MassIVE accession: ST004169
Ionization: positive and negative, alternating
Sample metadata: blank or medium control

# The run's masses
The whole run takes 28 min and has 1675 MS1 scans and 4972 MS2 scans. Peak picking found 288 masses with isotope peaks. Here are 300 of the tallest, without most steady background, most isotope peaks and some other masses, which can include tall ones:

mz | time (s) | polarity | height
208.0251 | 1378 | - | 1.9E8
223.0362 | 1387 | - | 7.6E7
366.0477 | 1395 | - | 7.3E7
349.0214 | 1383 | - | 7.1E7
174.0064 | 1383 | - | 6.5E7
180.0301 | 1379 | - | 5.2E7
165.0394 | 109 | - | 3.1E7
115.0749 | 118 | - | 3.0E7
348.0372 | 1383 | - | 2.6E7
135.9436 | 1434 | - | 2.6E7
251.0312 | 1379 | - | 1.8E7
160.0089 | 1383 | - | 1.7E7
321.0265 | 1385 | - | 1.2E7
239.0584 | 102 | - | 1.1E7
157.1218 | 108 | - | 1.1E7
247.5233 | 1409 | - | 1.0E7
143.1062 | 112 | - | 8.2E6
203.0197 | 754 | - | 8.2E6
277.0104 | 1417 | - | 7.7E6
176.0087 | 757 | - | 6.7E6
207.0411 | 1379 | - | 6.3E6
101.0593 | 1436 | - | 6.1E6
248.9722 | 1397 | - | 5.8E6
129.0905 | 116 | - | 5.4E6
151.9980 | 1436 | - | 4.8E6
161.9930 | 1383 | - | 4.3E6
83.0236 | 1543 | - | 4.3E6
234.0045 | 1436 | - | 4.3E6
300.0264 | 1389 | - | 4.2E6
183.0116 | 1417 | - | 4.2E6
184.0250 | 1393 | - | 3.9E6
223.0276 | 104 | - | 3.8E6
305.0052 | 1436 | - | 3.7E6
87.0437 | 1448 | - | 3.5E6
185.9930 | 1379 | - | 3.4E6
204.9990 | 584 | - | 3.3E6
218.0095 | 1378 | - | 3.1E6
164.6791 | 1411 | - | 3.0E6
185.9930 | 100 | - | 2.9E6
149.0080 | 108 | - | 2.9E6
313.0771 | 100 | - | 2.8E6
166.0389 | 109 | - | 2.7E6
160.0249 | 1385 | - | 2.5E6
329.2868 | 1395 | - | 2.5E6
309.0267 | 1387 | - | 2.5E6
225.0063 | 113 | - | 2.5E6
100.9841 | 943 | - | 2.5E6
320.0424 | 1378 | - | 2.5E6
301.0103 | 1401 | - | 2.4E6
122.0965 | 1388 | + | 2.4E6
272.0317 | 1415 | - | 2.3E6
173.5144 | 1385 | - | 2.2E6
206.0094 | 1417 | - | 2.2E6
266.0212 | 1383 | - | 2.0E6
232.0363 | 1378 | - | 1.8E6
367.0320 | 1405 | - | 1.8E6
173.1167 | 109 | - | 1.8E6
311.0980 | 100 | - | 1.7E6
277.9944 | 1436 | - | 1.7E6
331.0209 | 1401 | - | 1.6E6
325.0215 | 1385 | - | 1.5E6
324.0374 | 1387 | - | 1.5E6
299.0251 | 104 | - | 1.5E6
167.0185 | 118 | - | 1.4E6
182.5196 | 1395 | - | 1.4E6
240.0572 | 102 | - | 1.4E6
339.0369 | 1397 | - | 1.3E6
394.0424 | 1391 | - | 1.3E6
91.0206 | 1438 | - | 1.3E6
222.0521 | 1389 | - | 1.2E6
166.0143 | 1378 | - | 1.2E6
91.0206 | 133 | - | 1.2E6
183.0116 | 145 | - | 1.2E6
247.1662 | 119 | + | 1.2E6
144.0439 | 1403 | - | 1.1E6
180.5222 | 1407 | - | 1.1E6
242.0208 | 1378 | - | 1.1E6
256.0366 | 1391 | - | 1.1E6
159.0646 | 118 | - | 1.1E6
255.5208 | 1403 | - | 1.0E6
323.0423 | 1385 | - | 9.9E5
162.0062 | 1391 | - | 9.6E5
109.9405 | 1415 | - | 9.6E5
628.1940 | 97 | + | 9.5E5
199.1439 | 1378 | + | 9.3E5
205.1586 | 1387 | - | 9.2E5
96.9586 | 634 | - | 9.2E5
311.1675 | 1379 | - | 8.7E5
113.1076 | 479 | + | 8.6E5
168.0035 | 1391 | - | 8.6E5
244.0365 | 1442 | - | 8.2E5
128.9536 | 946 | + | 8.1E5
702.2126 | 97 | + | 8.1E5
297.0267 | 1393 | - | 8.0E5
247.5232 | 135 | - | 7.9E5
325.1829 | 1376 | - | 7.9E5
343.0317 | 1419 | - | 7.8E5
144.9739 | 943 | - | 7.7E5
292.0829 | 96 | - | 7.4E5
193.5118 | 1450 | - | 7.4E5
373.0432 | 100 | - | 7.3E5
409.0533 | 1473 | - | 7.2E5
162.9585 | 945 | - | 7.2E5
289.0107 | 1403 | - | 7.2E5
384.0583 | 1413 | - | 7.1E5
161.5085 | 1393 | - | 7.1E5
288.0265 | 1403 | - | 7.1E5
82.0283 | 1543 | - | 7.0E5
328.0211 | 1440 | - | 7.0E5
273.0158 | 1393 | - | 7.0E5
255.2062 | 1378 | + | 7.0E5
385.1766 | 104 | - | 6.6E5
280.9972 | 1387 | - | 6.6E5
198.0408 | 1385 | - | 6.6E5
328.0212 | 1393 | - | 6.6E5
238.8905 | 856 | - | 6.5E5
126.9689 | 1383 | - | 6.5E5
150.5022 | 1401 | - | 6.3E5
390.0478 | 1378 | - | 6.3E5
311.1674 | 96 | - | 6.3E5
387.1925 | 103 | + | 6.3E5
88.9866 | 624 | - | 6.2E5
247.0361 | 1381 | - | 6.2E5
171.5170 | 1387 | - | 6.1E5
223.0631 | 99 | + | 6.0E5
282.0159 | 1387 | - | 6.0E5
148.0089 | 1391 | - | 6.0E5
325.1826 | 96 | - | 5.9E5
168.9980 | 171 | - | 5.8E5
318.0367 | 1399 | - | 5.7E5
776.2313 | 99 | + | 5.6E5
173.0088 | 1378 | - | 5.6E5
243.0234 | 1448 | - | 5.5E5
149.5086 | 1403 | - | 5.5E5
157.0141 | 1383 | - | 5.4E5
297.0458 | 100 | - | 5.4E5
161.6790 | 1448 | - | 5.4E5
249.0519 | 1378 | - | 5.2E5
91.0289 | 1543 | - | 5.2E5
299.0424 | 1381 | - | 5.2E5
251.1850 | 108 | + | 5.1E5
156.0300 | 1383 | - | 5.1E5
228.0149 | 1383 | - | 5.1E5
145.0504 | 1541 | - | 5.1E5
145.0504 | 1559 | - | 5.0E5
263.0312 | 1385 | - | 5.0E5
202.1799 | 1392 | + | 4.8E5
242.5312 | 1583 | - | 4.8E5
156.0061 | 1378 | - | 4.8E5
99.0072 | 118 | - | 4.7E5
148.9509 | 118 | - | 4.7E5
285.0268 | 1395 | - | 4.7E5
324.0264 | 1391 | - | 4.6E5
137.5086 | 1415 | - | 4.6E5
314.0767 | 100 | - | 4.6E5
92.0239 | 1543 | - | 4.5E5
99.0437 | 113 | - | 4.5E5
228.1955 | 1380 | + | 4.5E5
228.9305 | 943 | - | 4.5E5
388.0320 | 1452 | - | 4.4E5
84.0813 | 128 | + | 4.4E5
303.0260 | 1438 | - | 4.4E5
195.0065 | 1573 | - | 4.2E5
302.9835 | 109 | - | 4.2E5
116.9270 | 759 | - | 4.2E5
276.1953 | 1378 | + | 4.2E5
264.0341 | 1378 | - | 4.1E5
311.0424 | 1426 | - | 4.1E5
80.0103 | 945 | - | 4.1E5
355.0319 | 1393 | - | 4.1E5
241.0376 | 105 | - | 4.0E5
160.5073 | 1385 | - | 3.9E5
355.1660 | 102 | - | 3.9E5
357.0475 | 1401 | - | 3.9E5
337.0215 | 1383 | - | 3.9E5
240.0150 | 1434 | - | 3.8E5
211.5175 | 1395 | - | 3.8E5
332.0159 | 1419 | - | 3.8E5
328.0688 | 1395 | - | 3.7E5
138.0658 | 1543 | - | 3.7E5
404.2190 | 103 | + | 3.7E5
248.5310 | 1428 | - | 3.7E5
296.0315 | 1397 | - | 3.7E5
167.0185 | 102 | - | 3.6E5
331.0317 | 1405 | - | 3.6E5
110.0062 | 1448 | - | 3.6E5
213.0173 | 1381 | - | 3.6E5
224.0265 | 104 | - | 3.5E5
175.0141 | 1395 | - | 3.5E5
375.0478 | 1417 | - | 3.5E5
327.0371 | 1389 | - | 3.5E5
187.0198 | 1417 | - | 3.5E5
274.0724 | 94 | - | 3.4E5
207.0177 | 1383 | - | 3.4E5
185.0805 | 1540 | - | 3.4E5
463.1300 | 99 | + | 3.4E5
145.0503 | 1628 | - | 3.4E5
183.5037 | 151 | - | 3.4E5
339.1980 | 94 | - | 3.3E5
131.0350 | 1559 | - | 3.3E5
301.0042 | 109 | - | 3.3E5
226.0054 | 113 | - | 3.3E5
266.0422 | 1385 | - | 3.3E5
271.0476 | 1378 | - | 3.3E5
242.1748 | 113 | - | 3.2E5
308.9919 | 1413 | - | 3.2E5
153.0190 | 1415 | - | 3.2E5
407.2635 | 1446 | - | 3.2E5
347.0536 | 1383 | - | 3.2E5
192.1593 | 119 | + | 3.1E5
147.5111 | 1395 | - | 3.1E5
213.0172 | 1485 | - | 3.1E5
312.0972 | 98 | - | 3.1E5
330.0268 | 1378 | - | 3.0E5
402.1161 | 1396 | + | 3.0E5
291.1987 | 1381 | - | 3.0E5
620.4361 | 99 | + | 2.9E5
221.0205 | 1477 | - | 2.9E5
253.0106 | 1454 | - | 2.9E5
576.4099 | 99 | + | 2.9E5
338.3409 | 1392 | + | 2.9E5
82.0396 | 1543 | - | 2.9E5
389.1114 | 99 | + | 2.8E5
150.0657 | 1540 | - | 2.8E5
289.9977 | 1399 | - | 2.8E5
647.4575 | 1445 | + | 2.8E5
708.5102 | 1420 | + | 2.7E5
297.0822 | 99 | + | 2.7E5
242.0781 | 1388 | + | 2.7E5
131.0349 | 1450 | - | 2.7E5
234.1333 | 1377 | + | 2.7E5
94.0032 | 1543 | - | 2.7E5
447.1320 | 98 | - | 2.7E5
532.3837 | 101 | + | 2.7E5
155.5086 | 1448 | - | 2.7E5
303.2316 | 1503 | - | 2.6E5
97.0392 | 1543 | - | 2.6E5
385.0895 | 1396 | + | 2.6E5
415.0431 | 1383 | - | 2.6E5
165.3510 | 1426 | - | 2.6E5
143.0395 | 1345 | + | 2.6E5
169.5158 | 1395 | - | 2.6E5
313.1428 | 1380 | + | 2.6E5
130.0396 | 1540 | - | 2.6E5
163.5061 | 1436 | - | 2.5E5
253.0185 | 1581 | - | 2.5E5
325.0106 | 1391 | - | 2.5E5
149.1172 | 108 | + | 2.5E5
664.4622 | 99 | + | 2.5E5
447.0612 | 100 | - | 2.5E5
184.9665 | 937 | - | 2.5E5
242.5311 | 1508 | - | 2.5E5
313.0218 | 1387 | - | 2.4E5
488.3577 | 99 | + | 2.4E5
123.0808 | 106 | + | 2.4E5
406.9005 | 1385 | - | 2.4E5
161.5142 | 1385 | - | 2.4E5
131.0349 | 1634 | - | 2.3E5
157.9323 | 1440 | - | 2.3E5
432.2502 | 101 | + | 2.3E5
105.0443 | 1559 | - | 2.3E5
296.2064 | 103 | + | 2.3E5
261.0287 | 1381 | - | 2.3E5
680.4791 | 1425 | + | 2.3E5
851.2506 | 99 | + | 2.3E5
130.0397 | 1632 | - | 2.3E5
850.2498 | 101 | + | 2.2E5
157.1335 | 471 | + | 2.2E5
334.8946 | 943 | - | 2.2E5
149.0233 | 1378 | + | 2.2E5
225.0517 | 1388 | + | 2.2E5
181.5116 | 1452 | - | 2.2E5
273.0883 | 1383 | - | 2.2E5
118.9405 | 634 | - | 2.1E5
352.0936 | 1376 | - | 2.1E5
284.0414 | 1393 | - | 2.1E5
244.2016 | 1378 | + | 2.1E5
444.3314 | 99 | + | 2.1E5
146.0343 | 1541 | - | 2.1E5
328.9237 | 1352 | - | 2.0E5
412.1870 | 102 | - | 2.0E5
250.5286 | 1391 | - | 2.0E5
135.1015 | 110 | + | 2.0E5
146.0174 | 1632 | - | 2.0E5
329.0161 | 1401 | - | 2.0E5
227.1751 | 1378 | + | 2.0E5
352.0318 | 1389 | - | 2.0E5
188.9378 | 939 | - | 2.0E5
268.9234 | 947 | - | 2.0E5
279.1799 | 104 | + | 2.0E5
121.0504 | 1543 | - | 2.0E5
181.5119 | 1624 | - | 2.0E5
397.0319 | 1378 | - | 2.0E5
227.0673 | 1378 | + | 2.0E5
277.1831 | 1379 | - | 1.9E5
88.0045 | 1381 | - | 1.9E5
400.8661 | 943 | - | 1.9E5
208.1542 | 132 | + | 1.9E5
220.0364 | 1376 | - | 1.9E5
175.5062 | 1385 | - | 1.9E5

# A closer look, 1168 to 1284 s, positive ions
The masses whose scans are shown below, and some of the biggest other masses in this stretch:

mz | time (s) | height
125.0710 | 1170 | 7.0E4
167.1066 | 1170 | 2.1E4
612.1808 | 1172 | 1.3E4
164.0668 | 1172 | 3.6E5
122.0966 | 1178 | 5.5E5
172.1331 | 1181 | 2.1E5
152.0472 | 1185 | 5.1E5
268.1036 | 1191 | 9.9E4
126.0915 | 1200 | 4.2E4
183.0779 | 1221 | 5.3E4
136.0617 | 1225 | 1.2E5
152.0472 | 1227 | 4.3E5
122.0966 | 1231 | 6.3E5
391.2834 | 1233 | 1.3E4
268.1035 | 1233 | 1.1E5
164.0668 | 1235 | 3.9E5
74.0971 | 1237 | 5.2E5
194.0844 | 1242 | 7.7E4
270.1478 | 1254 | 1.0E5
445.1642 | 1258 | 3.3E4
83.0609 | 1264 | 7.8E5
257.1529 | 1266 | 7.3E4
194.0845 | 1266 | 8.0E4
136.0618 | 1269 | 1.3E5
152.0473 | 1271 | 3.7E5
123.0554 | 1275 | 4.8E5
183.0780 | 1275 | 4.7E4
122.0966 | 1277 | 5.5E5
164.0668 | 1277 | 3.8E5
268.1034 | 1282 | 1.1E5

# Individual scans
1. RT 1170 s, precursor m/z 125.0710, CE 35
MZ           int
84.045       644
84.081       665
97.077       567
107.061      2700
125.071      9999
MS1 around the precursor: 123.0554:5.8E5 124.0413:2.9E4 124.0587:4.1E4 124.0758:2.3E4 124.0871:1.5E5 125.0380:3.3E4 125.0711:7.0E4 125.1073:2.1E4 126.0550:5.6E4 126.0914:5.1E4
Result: Ion C6H9N2O+, likely [M+H]+ of C6H8N2O; structure open.
Assigned peaks:
- 84.045 = C4H6NO+ (C2H3N lost)
- 97.077 = C5H9N2+ (CO lost)
- 107.061 = C6H7N2+ (H2O lost)
- 125.071 = precursor

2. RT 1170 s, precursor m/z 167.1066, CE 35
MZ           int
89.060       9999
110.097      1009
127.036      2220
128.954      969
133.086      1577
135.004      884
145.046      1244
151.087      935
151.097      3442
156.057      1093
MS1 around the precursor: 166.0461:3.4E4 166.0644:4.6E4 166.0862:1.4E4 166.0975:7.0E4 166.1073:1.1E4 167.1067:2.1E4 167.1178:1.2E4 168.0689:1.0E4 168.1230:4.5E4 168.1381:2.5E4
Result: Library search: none. No confident formula. Losses from the precursor: C6H6 to 89.060. Fragments with one fitting formula: 110.097 C7H12N+, 89.060 C4H9O2+. Commonly read as 89.060 (polyethylene glycol unit), though other structures fit. The spectrum may be mixed.

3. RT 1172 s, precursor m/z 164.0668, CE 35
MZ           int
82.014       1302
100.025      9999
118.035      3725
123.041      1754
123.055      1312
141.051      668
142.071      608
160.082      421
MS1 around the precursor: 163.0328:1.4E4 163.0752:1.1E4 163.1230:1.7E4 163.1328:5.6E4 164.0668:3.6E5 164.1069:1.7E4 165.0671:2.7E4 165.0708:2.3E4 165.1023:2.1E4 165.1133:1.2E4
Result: Reads as magnesium adduct ion (MgC6H10N3O+).

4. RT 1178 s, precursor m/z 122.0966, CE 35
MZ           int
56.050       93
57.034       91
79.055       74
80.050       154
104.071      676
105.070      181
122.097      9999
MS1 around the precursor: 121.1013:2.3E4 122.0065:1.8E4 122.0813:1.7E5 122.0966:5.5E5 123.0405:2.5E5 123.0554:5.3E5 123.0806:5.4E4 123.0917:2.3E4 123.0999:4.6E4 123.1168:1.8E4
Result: Ion formula C8H12N+; adduct and structure open.

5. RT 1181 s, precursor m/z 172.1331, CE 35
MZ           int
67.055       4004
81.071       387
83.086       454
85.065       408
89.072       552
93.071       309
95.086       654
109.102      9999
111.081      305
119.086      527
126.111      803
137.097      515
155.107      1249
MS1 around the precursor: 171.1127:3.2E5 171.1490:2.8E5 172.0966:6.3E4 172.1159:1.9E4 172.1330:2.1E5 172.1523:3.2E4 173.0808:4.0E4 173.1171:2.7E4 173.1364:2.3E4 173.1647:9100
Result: Ion formula C9H18NO2+; adduct and structure open.
Assigned peaks:
- 67.055 = C5H7+
- 83.086 = C6H11+ (C3H7NO2 lost)
- 85.065 = C5H9O+ (C4H9NO lost)
- 95.086 = C7H11+ (C2H7NO2 lost)
- 109.102 = C8H13+ (CH5NO2 lost)
- 119.086 = C9H11+ (2 H2O + NH3 lost)
- 137.097 = C9H13O+ (H2O + NH3 lost)
- 155.107 = C9H15O2+ (NH3 lost)

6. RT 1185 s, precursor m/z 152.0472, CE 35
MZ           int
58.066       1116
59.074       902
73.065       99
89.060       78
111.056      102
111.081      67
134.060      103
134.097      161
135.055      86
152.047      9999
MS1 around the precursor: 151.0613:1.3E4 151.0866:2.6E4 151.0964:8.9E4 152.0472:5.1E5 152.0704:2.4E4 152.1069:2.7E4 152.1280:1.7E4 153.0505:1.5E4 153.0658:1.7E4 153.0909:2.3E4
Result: Ion formula probably C6H11KNO+. Another ion of the same compound would help confirm this.
Assigned peaks:
- 58.066 = C3H8N+ (C3H3KO lost)
- 73.065 = C4H9O+ (C2H2KN lost)
- 152.047 = precursor

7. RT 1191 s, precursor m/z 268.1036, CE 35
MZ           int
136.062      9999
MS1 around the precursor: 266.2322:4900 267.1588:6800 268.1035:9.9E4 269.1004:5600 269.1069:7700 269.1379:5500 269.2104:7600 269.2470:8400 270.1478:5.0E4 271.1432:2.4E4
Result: Ion formula C10H14N5O4+; adduct and structure open. A better scan would help confirm this.
Chance of each structure for C10H13N5O4 [M+H]+:
- 22% Adenosine, Nc1ncnc2c1ncn2C1OC(CO)C(O)C1O
- 3% 2-(6-aminopurin-9-yl)-5-methoxyoxolane-3,4-diol, COC1OC(n2cnc3c(N)ncnc32)C(O)C1O
- 3% 2-(hydroxymethyl)-5-(2-imino-1H-purin-9-yl)oxolane-3,4-diol, N=c1nc2c(c[nH]1)ncn2C1OC(CO)C(O)C1O
- 72% none of these

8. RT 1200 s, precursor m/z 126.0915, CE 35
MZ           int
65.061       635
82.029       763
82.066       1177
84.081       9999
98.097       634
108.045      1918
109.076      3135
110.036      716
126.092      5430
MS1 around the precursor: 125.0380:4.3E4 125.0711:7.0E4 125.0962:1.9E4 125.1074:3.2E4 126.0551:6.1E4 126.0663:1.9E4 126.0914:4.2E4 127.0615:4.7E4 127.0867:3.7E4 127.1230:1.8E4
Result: Ion formula probably C7H12NO+. The spectrum may be mixed.
Assigned peaks:
- 82.029 = C4H4NO+ (C3H8 lost)
- 82.066 = C5H8N+ (C2H4O lost)
- 84.081 = C5H10N+ (C2H2O lost)
- 98.097 = C6H12N+ (CO lost)
- 126.092 = precursor

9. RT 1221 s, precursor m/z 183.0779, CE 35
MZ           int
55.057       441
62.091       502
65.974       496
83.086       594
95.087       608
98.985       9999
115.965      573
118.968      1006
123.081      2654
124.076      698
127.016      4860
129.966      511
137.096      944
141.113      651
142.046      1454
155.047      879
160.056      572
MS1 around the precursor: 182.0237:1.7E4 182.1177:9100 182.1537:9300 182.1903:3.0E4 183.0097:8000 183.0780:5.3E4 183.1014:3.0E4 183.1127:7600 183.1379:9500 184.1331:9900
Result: Tentatively Triethyl phosphate, CCOP(=O)(OCC)OCC or a related isomer (C6H15O4P, [M+H]+). Likely class: Organic phosphoric acids and derivatives. The spectrum may be mixed.
Assigned peaks:
- 83.086 = C6H11+
- 98.985 = H4O4P+ (C6H12 lost)
- 127.016 = C2H8O4P+ (C4H8 lost)
- 155.047 = C4H12O4P+ (C2H4 lost)
Chance of each structure for C6H15O4P [M+H]+:
- 36% Triethyl phosphate, CCOP(=O)(OCC)OCC
- 64% none of these

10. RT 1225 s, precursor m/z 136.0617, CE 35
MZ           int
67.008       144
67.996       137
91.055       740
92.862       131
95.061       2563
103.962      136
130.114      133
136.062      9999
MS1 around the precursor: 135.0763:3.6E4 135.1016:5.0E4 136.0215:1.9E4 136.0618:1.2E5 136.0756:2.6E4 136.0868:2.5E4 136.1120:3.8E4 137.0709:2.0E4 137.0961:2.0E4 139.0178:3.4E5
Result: Ion formula probably C5H6N5+.

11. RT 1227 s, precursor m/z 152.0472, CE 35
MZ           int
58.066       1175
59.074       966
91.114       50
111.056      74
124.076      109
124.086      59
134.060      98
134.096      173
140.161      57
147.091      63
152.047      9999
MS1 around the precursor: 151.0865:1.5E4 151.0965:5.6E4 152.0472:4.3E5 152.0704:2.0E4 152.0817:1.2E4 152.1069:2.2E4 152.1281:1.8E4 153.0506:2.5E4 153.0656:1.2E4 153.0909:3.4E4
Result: Tentatively Caprolactam, OC1=NCCCCC1 (C6H11NO, [M+K]+). Another ion of the same compound would help confirm this.
Assigned peaks:
- 58.066 = C3H8N+ (C3H3KO lost)
- 152.047 = precursor

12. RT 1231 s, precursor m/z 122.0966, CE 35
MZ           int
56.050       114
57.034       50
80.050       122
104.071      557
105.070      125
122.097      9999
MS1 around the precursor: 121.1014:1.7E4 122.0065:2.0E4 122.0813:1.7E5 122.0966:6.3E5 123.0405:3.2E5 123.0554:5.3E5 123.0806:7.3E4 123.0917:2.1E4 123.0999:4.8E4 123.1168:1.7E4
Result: Ion C8H12N+, likely [M+H]+ of C8H11N; structure open.

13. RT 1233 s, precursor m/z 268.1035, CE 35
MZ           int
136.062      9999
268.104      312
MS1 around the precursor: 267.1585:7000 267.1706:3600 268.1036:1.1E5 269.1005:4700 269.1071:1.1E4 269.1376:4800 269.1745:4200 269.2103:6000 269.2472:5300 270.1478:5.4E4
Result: Ion formula C10H14N5O4+; adduct and structure open. A better scan would help confirm this.
Chance of each structure for C10H13N5O4 [M+H]+:
- 22% Adenosine, Nc1ncnc2c1ncn2C1OC(CO)C(O)C1O
- 3% 2-(hydroxymethyl)-5-(2-imino-1H-purin-9-yl)oxolane-3,4-diol, N=c1nc2c(c[nH]1)ncn2C1OC(CO)C(O)C1O
- 3% 2-(6-aminopurin-9-yl)-5-methoxyoxolane-3,4-diol, COC1OC(n2cnc3c(N)ncnc32)C(O)C1O
- 72% none of these

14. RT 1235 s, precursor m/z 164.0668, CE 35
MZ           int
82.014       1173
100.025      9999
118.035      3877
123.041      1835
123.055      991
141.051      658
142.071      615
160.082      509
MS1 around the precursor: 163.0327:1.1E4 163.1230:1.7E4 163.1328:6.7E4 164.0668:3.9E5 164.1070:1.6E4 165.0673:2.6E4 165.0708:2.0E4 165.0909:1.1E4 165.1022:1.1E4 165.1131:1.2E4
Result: Reads as magnesium adduct ion (MgC6H10N3O+).

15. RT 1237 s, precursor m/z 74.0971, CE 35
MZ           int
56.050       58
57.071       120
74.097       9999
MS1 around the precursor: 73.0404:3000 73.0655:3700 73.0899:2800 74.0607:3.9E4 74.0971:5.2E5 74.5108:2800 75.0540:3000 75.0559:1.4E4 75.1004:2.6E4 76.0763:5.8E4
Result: Ion formula probably C4H12N+. Likely class: Organonitrogen compounds.
Assigned peaks:
- 57.071 = C4H9+ (NH3 lost)
- 74.097 = precursor

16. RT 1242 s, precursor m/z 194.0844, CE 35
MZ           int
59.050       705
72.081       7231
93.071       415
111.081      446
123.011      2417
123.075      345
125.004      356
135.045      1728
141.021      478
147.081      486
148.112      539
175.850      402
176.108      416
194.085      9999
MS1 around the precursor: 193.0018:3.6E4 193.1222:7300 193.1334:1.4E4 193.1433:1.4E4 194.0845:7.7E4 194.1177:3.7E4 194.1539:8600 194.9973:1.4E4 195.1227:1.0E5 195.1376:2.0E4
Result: Ion formula probably C7H16NO3S+.
Assigned peaks:
- 59.050 = C3H7O+
- 72.081 = C4H10N+
- 93.071 = C7H9+
- 111.081 = C7H11O+
- 123.011 = C3H7O3S+ (C4H9N lost)
- 194.085 = precursor

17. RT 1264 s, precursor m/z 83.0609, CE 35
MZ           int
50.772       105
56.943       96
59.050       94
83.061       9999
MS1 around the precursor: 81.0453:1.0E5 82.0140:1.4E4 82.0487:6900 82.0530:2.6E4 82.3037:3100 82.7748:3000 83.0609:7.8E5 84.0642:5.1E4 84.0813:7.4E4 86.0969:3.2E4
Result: Ion formula probably C4H7N2+. May be an in-source fragment.

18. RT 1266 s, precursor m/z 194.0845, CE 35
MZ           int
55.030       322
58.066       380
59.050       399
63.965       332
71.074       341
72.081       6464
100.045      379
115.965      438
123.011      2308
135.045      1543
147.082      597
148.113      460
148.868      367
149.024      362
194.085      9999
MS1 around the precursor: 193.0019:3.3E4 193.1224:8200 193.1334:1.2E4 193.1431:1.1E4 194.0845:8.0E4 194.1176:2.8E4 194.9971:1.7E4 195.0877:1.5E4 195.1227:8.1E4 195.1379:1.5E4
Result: Ion formula probably C7H16NO3S+.
Assigned peaks:
- 58.066 = C3H8N+
- 59.050 = C3H7O+
- 72.081 = C4H10N+
- 123.011 = C3H7O3S+ (C4H9N lost)
- 194.085 = precursor

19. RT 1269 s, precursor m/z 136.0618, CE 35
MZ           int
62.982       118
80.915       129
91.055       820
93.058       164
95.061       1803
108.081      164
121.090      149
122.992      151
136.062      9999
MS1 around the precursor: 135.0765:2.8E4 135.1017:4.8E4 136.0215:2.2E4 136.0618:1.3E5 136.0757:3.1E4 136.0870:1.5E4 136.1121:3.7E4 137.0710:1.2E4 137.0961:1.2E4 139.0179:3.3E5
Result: Ion formula probably C5H6N5+.

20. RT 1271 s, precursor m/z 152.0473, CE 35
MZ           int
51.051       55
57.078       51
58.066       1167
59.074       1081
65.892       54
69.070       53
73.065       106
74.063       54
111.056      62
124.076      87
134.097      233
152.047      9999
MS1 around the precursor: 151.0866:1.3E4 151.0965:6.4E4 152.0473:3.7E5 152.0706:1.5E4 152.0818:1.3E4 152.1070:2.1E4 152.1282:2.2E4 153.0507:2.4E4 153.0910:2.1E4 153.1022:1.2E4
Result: Tentatively Caprolactam, OC1=NCCCCC1 (C6H11NO, [M+K]+). Another ion of the same compound would help confirm this.
Assigned peaks:
- 58.066 = C3H8N+ (C3H3KO lost)
- 69.070 = C5H9+ (CH2KNO lost)
- 73.065 = C4H9O+ (C2H2KN lost)
- 152.047 = precursor

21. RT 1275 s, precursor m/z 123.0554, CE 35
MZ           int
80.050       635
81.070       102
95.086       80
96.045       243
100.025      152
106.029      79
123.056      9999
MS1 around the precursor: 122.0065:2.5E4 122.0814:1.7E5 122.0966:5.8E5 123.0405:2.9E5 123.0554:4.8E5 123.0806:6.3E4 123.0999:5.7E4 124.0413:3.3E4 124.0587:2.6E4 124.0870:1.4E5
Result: Tentatively Nicotinamide, NC(=O)c1cccnc1 or a related isomer (C6H6N2O, [M+H]+). Likely class: Pyridines and derivatives.
Assigned peaks:
- 80.050 = C5H6N+ (HNCO lost)
- 96.045 = C5H6NO+ (HCN lost)
- 106.029 = C6H4NO+ (NH3 lost)
- 123.056 = precursor
Chance of each structure for C6H6N2O [M+H]+:
- 42% Nicotinamide, NC(=O)c1cccnc1
- 58% none of these

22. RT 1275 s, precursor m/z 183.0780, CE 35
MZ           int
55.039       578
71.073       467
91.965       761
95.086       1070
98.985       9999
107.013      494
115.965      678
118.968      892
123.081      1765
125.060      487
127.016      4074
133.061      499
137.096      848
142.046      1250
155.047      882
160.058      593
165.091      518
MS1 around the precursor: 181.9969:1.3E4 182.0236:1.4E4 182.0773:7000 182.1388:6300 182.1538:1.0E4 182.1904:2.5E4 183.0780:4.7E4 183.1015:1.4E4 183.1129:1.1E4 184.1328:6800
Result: Ion formula probably C6H16O4P+. This spectrum alone may not be enough to confirm it.
Assigned peaks:
- 98.985 = H4O4P+ (C6H12 lost)
- 127.016 = C2H8O4P+ (C4H8 lost)
- 155.047 = C4H12O4P+ (C2H4 lost)
Chance of each structure for C6H15O4P [M+H]+:
- 54% Triethyl phosphate, CCOP(=O)(OCC)OCC
- 46% none of these

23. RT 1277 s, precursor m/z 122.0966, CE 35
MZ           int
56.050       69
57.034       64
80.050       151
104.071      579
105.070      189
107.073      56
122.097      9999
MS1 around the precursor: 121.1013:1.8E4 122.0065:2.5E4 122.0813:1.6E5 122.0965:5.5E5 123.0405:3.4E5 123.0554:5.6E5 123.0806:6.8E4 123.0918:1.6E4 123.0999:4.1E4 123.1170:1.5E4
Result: Ion formula C8H12N+; adduct and structure open.

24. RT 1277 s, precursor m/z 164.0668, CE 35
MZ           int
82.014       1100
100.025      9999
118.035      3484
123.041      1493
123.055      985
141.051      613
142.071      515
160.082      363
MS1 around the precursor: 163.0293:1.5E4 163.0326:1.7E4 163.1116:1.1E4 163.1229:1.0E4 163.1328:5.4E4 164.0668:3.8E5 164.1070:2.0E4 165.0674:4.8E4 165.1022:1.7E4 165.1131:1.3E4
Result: Reads as magnesium adduct ion (MgC6H10N3O+).

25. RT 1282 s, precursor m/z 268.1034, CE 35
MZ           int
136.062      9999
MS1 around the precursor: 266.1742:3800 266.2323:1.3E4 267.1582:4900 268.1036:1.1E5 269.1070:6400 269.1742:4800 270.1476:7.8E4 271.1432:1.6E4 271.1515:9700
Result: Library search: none. Ranked ion formulas (unconfirmed): C9H18NO8+, score 0.73. Losses from the precursor: C5H8O4 to 136.062.

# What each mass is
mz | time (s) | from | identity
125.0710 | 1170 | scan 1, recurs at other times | probably C6H8N2O [M+H]+ (perhaps background, or a peak's tail)
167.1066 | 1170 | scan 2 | not assigned
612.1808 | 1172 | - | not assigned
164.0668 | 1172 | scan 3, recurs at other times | probably a magnesium adduct ion (perhaps background, or a peak's tail)
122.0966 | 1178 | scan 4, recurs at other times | probably C8H12N+ (perhaps background, or a peak's tail)
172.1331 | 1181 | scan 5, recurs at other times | C9H18NO2+ (perhaps background, or a peak's tail)
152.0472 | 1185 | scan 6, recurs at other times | tentatively C6H11KNO+ (perhaps background, or a peak's tail)
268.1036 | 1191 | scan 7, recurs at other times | probably C10H14N5O4+ (perhaps background, or a peak's tail)
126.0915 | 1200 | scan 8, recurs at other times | tentatively C7H12NO+ (the spectrum may be mixed) (perhaps background, or a peak's tail)
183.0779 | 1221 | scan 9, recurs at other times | tentatively Triethyl phosphate or an isomer, C6H15O4P [M+H]+ (the spectrum may be mixed), usually a lab contaminant (perhaps background, or a peak's tail)
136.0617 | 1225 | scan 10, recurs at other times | tentatively C5H6N5+ (perhaps background, or a peak's tail)
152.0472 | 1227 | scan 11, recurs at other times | tentatively Caprolactam, C6H11NO [M+K]+, usually a lab contaminant (perhaps background, or a peak's tail)
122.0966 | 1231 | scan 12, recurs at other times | probably C8H11N [M+H]+ (perhaps background, or a peak's tail)
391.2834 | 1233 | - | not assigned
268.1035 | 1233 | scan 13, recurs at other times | probably C10H14N5O4+ (perhaps background, or a peak's tail)
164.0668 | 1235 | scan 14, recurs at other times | probably a magnesium adduct ion (perhaps background, or a peak's tail)
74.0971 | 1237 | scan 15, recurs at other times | tentatively C4H12N+ (perhaps background, or a peak's tail)
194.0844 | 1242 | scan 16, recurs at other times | tentatively C7H16NO3S+ (perhaps background, or a peak's tail)
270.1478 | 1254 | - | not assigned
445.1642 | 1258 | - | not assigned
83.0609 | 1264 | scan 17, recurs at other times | tentatively C4H7N2+ (perhaps background, or a peak's tail)
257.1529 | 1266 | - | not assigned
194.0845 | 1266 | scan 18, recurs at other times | tentatively C7H16NO3S+ (perhaps background, or a peak's tail)
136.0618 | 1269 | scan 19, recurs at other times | tentatively C5H6N5+ (perhaps background, or a peak's tail)
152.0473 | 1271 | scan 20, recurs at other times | tentatively Caprolactam, C6H11NO [M+K]+, usually a lab contaminant (perhaps background, or a peak's tail)
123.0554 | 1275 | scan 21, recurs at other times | tentatively Nicotinamide or an isomer, C6H6N2O [M+H]+ (perhaps background, or a peak's tail)
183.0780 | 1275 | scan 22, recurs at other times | tentatively C6H16O4P+ (perhaps background, or a peak's tail)
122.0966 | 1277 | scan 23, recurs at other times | probably C8H12N+ (perhaps background, or a peak's tail)
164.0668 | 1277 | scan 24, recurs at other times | probably a magnesium adduct ion (perhaps background, or a peak's tail)
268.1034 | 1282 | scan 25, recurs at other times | not assigned (perhaps background, or a peak's tail)